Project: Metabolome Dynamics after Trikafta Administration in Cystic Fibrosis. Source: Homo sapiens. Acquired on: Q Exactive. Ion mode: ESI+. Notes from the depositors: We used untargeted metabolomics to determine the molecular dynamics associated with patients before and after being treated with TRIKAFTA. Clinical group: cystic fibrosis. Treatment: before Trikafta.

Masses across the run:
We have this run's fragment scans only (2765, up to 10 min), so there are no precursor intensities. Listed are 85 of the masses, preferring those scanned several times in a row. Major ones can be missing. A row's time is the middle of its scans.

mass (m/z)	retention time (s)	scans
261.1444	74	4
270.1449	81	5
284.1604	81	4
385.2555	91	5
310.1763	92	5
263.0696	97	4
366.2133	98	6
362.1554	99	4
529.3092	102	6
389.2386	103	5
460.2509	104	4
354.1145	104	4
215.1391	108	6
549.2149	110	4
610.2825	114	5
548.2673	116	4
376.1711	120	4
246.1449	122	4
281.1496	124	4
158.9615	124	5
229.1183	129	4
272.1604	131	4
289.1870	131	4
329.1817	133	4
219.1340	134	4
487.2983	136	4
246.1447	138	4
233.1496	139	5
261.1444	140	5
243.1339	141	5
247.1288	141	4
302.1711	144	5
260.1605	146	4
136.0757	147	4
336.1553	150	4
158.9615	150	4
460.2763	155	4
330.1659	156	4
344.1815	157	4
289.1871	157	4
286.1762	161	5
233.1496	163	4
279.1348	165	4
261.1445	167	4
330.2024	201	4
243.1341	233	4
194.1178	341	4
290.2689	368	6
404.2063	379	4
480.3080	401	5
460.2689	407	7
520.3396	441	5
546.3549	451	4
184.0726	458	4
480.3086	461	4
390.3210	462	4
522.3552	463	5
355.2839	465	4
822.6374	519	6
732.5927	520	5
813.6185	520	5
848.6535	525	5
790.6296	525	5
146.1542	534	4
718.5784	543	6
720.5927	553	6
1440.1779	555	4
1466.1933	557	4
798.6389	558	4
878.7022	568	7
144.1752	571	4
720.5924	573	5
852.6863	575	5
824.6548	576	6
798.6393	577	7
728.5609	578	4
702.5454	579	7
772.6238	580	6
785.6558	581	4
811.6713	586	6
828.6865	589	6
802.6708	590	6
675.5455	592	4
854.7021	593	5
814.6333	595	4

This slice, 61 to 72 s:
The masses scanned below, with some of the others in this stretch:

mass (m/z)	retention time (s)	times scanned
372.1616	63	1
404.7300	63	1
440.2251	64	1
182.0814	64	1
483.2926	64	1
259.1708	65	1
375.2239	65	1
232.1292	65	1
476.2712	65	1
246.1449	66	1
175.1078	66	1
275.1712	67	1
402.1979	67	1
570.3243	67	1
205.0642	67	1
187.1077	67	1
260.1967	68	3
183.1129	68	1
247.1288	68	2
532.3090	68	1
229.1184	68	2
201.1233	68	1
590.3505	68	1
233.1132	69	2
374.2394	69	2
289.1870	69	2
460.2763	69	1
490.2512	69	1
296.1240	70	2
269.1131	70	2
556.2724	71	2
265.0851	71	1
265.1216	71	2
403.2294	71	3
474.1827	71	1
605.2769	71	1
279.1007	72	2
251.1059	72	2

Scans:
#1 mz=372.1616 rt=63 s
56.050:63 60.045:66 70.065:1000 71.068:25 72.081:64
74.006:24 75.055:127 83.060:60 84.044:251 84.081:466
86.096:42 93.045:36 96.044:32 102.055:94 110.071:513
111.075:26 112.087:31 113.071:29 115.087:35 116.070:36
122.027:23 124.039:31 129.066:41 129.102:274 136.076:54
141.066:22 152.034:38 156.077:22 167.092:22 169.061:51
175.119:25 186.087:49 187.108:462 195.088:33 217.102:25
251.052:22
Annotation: Small ions: 169.061 C7H9N2O3+, 136.076 C8H10NO+, 129.102 C6H13N2O+, 110.071 C5H8N3+, 102.055 C4H8NO2+, 84.081 C5H10N+, 84.044 C4H6NO+, 83.060 C4H7N2+, 75.055 C2H7N2O+, 72.081 C4H10N+, 70.065 C4H8N+, 60.045 C2H6NO+, 56.050 C3H6N+.

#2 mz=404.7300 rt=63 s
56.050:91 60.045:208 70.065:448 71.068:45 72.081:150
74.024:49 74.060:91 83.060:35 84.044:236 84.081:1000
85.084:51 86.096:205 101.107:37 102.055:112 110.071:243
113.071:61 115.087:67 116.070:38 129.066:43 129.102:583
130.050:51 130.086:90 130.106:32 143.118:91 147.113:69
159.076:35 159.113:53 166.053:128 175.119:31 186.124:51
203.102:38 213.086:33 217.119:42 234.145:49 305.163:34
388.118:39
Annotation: Small ions: 159.113 C7H15N2O2+, 147.113 C6H15N2O2+, 143.118 C7H15N2O+, 130.086 C6H12NO2+, 130.050 C5H8NO3+, 129.102 C6H13N2O+, 115.087 C5H11N2O+, 113.071 C5H9N2O+, 110.071 C5H8N3+, 102.055 C4H8NO2+, 86.096 C5H12N+, 84.081 C5H10N+, 84.044 C4H6NO+, 74.060 C3H8NO+, 72.081 C4H10N+, 70.065 C4H8N+, 60.045 C2H6NO+, 56.050 C3H6N+.

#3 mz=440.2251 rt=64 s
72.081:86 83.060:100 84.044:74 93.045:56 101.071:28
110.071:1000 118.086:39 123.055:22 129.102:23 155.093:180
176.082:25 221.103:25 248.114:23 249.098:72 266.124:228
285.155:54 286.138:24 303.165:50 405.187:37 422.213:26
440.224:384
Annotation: Ion C18H30N7O6+, likely [M+H]+ of C18H29N7O6; structure open.
Peak formulas, by exact mass:
  440.224: C18H30N7O6+ (precursor)
  303.165: C12H23N4O5+
  285.155: C12H21N4O4+
  266.124: C11H16N5O3+
  249.098: C11H13N4O3+
  155.093: C6H11N4O+
  110.071: C5H8N3+
  93.045: C5H5N2+
  84.044: C4H6NO+
  83.060: C4H7N2+
  72.081: C4H10N+
Candidates for C18H29N7O6 [M+H]+, with the chance of each:
  CC(C)C(NC(=O)CNC(=O)C(CCC(N)=O)NC(=O)C(N)Cc1cnc[nH]1)C(=O)O (in silico): 22%
  other: 78%

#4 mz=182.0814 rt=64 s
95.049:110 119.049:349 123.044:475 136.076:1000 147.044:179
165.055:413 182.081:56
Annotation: Tyrosine, C9H11NO3, [M+H]+, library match (level 2). SMILES NC(Cc1ccc(O)cc1)C(=O)O.
Peak formulas, by exact mass:
  182.081: C9H12NO3+ (precursor)
  165.055: C9H9O3+ (NH3 lost)
  147.044: C9H7O2+ (H2O + NH3 lost)
  136.076: C8H10NO+ (CH2O2 lost)
  123.044: C7H7O2+ (C2H5NO lost)
  119.049: C8H7O+ (CH5NO2 lost)
  95.049: C6H7O+ (C3H5NO2 lost)

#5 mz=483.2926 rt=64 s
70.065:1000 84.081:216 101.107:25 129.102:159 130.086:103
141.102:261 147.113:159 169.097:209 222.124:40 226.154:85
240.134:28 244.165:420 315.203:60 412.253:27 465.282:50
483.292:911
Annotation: Ion C22H39N6O6+, likely [M+H]+ of C22H38N6O6; structure open.
Peak formulas, by exact mass:
  483.292: C22H39N6O6+ (precursor)
  465.282: C22H37N6O5+ (H2O lost)
  315.203: C14H27N4O4+
  244.165: C11H22N3O3+
  226.154: C11H20N3O2+
  169.097: C8H13N2O2+
  147.113: C6H15N2O2+
  141.102: C7H13N2O+
  130.086: C6H12NO2+
  129.102: C6H13N2O+
  84.081: C5H10N+
  70.065: C4H8N+
Candidates for C22H38N6O6 [M+H]+, with the chance of each:
  CC(N)C(=O)N1CCCC1C(=O)NC(C)C(=O)N1CCCC1C(=O)NC(CCCCN)C(=O)O (in silico): 22%
  other: 78%

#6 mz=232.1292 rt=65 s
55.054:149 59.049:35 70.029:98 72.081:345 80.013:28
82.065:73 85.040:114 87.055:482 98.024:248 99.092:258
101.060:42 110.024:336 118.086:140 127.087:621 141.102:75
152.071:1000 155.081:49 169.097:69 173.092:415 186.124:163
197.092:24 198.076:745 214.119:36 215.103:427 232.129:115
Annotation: Ion C9H18N3O4+, likely [M+H]+ of C9H17N3O4; structure open. Class: Carboxylic acids and derivatives.
Peak formulas, by exact mass:
  232.129: C9H18N3O4+ (precursor)
  215.103: C9H15N2O4+ (NH3 lost)
  186.124: C8H16N3O2+ (CH2O2 lost)
  173.092: C7H13N2O3+ (C2H5NO lost)
  169.097: C8H13N2O2+ (CH5NO2 lost)
  155.081: C7H11N2O2+ (C2H7NO2 lost)
  152.071: C8H10NO2+
  141.102: C7H13N2O+ (C2H5NO3 lost)
  127.087: C6H11N2O+
  118.086: C5H12NO2+
  110.024: C5H4NO2+
  101.060: C5H9O2+
  99.092: C5H11N2+
  98.024: C4H4NO2+
  87.055: C3H7N2O+
  85.040: C3H5N2O+
  82.065: C5H8N+
  72.081: C4H10N+
  70.029: C3H4NO+
  55.054: C4H7+
Candidates for C9H17N3O4 [M+H]+, with the chance of each:
  Asn-Val, CC(C)C(NC(=O)C(N)CC(N)=O)C(=O)O: 32%
  other: 68%

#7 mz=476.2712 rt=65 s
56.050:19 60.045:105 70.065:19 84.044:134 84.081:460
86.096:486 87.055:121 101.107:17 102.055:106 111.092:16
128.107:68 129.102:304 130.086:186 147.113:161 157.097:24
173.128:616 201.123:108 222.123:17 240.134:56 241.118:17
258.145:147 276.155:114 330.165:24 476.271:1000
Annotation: Ion C20H38N5O8+, likely [M+H]+ of C20H37N5O8; structure open. Class: Polypeptides.
Peak formulas, by exact mass:
  476.271: C20H38N5O8+ (precursor)
  276.155: C11H22N3O5+
  258.145: C11H20N3O4+
  240.134: C11H18N3O3+
  201.123: C9H17N2O3+
  173.128: C8H17N2O2+
  147.113: C6H15N2O2+
  130.086: C6H12NO2+
  129.102: C6H13N2O+
  128.107: C7H14NO+
  102.055: C4H8NO2+
  87.055: C3H7N2O+
  86.096: C5H12N+
  84.081: C5H10N+
  84.044: C4H6NO+
  60.045: C2H6NO+
Candidates for C20H37N5O8 [M+H]+, with the chance of each:
  CC(C)CC(NC(=O)C(N)CO)C(=O)NC(CCC(=O)O)C(=O)NC(CCCCN)C(=O)O (in silico): 6%
  CCC(C)C(NC(=O)C(N)CO)C(=O)NC(CCC(=O)O)C(=O)NC(CCCCN)C(=O)O (in silico): 4%
  CC(C)CC(N)C(=O)NC(CO)C(=O)NC(CCC(=O)O)C(=O)NC(CCCCN)C(=O)O (in silico): 3%
  other: 87%

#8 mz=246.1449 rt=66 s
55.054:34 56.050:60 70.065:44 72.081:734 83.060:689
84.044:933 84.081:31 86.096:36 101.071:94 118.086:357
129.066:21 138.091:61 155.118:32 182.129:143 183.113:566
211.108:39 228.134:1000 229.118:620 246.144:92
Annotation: Ion C10H20N3O4+, likely [M+H]+ of C10H19N3O4; structure open.
Peak formulas, by exact mass:
  246.144: C10H20N3O4+ (precursor)
  229.118: C10H17N2O4+ (NH3 lost)
  228.134: C10H18N3O3+ (H2O lost)
  183.113: C9H15N2O2+ (CH5NO2 lost)
  182.129: C9H16N3O+ (CH2O2 + H2O lost)
  138.091: C8H12NO+
  118.086: C5H12NO2+
  101.071: C4H9N2O+
  84.044: C4H6NO+
  83.060: C4H7N2+
  72.081: C4H10N+
  70.065: C4H8N+
  56.050: C3H6N+
Candidates for C10H19N3O4 [M+H]+, with the chance of each:
  Glutaminyl-Valine, CC(C)C(NC(=O)C(N)CCC(N)=O)C(=O)O: 45%
  other: 55%

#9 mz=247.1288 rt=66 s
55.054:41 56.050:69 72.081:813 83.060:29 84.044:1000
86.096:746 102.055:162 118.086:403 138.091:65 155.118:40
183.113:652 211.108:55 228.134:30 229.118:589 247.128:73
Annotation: Tentatively H-glu-val-oh, CC(C)C(NC(=O)C(N)CCC(=O)O)C(=O)O or a related isomer (C10H18N2O5, [M+H]+).
Peak formulas, by exact mass:
  247.128: C10H19N2O5+ (precursor)
  229.118: C10H17N2O4+ (H2O lost)
  211.108: C10H15N2O3+ (2 H2O lost)
  183.113: C9H15N2O2+ (CH2O2 + H2O lost)
  138.091: C8H12NO+
  118.086: C5H12NO2+
  102.055: C4H8NO2+
  86.096: C5H12N+
  84.044: C4H6NO+
  72.081: C4H10N+
  56.050: C3H6N+
  55.054: C4H7+

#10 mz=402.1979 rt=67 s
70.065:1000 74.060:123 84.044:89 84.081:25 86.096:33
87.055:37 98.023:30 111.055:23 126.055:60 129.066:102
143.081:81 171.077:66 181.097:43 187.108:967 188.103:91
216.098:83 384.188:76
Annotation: Ion C16H28N5O7+, likely [M+H]+ of C16H27N5O7; structure open.
Peak formulas, by exact mass:
  384.188: C16H26N5O6+ (H2O lost)
  216.098: C8H14N3O4+
  188.103: C7H14N3O3+
  187.108: C8H15N2O3+
  181.097: C9H13N2O2+
  171.077: C7H11N2O3+
  143.081: C6H11N2O2+
  129.066: C5H9N2O2+
  126.055: C6H8NO2+
  84.044: C4H6NO+
  74.060: C3H8NO+
  70.065: C4H8N+
Candidates for C16H27N5O7 [M+H]+, with the chance of each:
  CC(NC(=O)C1CCCN1C(=O)C(NC(=O)C(N)CC(N)=O)C(C)O)C(=O)O (in silico): 18%
  other: 82%

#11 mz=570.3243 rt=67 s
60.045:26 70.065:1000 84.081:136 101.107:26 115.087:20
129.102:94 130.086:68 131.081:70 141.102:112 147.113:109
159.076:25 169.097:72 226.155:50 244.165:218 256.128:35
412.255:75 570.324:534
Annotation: Ion C25H44N7O8+, likely [M+H]+ of C25H43N7O8; structure open.
Peak formulas, by exact mass:
  570.324: C25H44N7O8+ (precursor)
  412.255: C19H34N5O5+
  244.165: C11H22N3O3+
  226.155: C11H20N3O2+
  169.097: C8H13N2O2+
  147.113: C6H15N2O2+
  141.102: C7H13N2O+
  131.081: C5H11N2O2+
  130.086: C6H12NO2+
  129.102: C6H13N2O+
  84.081: C5H10N+
  70.065: C4H8N+
Candidates for C25H43N7O8 [M+H]+, with the chance of each:
  CC(NC(=O)C(N)CO)C(=O)N1CCCC1C(=O)NC(C)C(=O)N1CCCC1C(=O)NC(CCCCN)C(=O)O (in silico): 14%
  other: 86%

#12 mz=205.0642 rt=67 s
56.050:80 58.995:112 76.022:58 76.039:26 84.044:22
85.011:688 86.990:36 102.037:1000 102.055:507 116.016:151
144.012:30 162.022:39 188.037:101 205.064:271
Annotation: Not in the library, but it fragments like Cys-gly (NC(CS)C(=O)NCC(=O)O) offset by +26.0157 = +C2H2. Ion C7H13N2O3S+, neutral C7H12N2O3S. The link is tentative.
Peak formulas, by exact mass:
  205.064: C7H13N2O3S+ (precursor)
  188.037: C7H10NO3S+ (NH3 lost)
  162.022: C5H8NO3S+ (C2H5N lost)
  144.012: C5H6NO2S+ (C2H7NO lost)
  116.016: C4H6NOS+ (C3H7NO2 lost)
  102.055: C4H8NO2+
  102.037: C4H8NS+
  86.990: C3H3OS+
  85.011: C4H5S+
  76.039: C2H6NO2+
  76.022: C2H6NS+
  58.995: C2H3S+

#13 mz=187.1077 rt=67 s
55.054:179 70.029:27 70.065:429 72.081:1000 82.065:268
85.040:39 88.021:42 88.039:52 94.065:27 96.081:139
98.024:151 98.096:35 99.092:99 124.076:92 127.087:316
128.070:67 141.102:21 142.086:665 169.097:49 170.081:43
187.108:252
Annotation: Composition C8H15N2O3+; not identified further. Possibly formed in the source.
Peak formulas, by exact mass:
  187.108: C8H15N2O3+ (precursor)
  170.081: C8H12NO3+ (NH3 lost)
  169.097: C8H13N2O2+ (H2O lost)
  142.086: C7H12NO2+ (CH3NO lost)
  128.070: C6H10NO2+ (C2H5NO lost)
  127.087: C6H11N2O+ (C2H4O2 lost)
  124.076: C7H10NO+ (CH5NO2 lost)
  99.092: C5H11N2+ (C3H4O3 lost)
  98.024: C4H4NO2+ (C4H11NO lost)
  96.081: C6H10N+ (C2H5NO3 lost)
  88.039: C3H6NO2+ (C5H9NO lost)
  82.065: C5H8N+
  72.081: C4H10N+
  70.065: C4H8N+
  55.054: C4H7+

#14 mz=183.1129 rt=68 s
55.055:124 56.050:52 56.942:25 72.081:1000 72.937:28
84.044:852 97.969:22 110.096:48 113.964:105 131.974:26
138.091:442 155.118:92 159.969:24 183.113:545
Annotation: Composition C9H15N2O2+; not identified further. Possibly formed in the source.
Peak formulas, by exact mass:
  183.113: C9H15N2O2+ (precursor)
  155.118: C8H15N2O+ (CO lost)
  138.091: C8H12NO+ (CH3NO lost)
  110.096: C7H12N+ (C2H3NO2 lost)
  84.044: C4H6NO+ (C5H9NO lost)
  72.081: C4H10N+
  56.050: C3H6N+
  55.055: C4H7+

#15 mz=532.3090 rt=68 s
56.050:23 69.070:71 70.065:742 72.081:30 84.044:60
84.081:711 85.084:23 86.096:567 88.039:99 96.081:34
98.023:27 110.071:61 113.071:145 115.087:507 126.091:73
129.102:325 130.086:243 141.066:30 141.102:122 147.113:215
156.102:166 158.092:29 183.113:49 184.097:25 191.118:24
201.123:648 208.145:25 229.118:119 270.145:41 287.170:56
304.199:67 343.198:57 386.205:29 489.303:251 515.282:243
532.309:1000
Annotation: Composition C22H42N7O8+; not identified further.
Peak formulas, by exact mass:
  532.309: C22H42N7O8+ (precursor)
  515.282: C22H39N6O8+ (NH3 lost)
  489.303: C21H41N6O7+ (HNCO lost)
  343.198: C15H27N4O5+
  304.199: C12H26N5O4+
  229.118: C10H17N2O4+
  201.123: C9H17N2O3+
  183.113: C9H15N2O2+
  156.102: C8H14NO2+
  147.113: C6H15N2O2+
  141.102: C7H13N2O+
  130.086: C6H12NO2+
  129.102: C6H13N2O+
  126.091: C7H12NO+
  115.087: C5H11N2O+
  113.071: C5H9N2O+
  110.071: C5H8N3+
  96.081: C6H10N+
  88.039: C3H6NO2+
  86.096: C5H12N+
  84.081: C5H10N+
  84.044: C4H6NO+
  72.081: C4H10N+
  70.065: C4H8N+
  69.070: C5H9+

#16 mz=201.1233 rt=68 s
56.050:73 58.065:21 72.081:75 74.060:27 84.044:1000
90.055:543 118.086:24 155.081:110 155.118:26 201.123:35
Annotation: Composition C9H17N2O3+; not identified further.
Peak formulas, by exact mass:
  201.123: C9H17N2O3+ (precursor)
  155.081: C7H11N2O2+ (C2H6O lost)
  90.055: C3H8NO2+
  84.044: C4H6NO+
  72.081: C4H10N+
  56.050: C3H6N+

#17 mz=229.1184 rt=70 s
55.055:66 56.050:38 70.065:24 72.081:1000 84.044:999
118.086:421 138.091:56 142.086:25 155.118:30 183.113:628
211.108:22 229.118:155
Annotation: Comes out with scan 9, and together they fit one molecule, C10H18N2O5, as [M+H]+ there and [M+H-H2O]+ here. So this ion is probably C10H17N2O4+.
Peak formulas, by exact mass:
  229.118: C10H17N2O4+ (precursor)
  183.113: C9H15N2O2+ (CH2O2 lost)
  138.091: C8H12NO+ (C2H5NO3 lost)
  118.086: C5H12NO2+
  84.044: C4H6NO+
  72.081: C4H10N+
  55.055: C4H7+

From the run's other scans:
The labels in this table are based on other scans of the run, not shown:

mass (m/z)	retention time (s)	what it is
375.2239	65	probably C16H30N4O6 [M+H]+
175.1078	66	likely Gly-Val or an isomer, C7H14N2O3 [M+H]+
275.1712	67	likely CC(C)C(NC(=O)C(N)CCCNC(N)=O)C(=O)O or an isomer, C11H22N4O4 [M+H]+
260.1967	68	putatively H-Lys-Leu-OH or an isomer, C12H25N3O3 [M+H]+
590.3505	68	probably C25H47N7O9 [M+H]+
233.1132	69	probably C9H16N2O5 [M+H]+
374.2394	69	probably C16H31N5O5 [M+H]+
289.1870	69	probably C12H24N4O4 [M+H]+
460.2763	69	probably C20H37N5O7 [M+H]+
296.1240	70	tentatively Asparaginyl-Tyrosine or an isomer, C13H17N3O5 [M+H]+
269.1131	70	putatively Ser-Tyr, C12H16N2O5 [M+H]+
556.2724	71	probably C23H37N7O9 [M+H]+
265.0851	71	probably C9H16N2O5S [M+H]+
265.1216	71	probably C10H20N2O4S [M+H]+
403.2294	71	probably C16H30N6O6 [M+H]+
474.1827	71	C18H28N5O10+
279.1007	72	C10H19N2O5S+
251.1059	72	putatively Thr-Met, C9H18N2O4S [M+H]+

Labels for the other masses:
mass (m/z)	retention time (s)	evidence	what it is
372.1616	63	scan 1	not assigned
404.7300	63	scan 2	not assigned
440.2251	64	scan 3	probably C18H29N7O6 [M+H]+
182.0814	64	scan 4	putatively Tyrosine, C9H11NO3 [M+H]+
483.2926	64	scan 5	probably C22H38N6O6 [M+H]+
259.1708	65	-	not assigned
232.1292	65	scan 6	probably C9H17N3O4 [M+H]+
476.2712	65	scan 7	probably C20H37N5O8 [M+H]+
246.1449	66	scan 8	probably C10H19N3O4 [M+H]+
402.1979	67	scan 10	probably C16H27N5O7 [M+H]+
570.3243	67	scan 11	probably C25H43N7O8 [M+H]+
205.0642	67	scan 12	C7H13N2O3S+
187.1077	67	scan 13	C8H15N2O3+
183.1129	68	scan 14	C9H15N2O2+
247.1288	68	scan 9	tentatively H-glu-val-oh or an isomer, C10H18N2O5 [M+H]+
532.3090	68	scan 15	C22H42N7O8+
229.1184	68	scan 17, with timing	probably [M+H-H2O]+ of the molecule that gives 247.1288 (tentatively H-glu-val-oh or an isomer)
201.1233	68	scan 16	C9H17N2O3+
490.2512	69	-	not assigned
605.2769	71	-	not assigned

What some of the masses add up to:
- At 68 s, 2 masses probably come from one molecule, tentatively H-glu-val-oh or an isomer (C10H18N2O5): 247.1288 [M+H]+ and 229.1184 [M+H-H2O]+.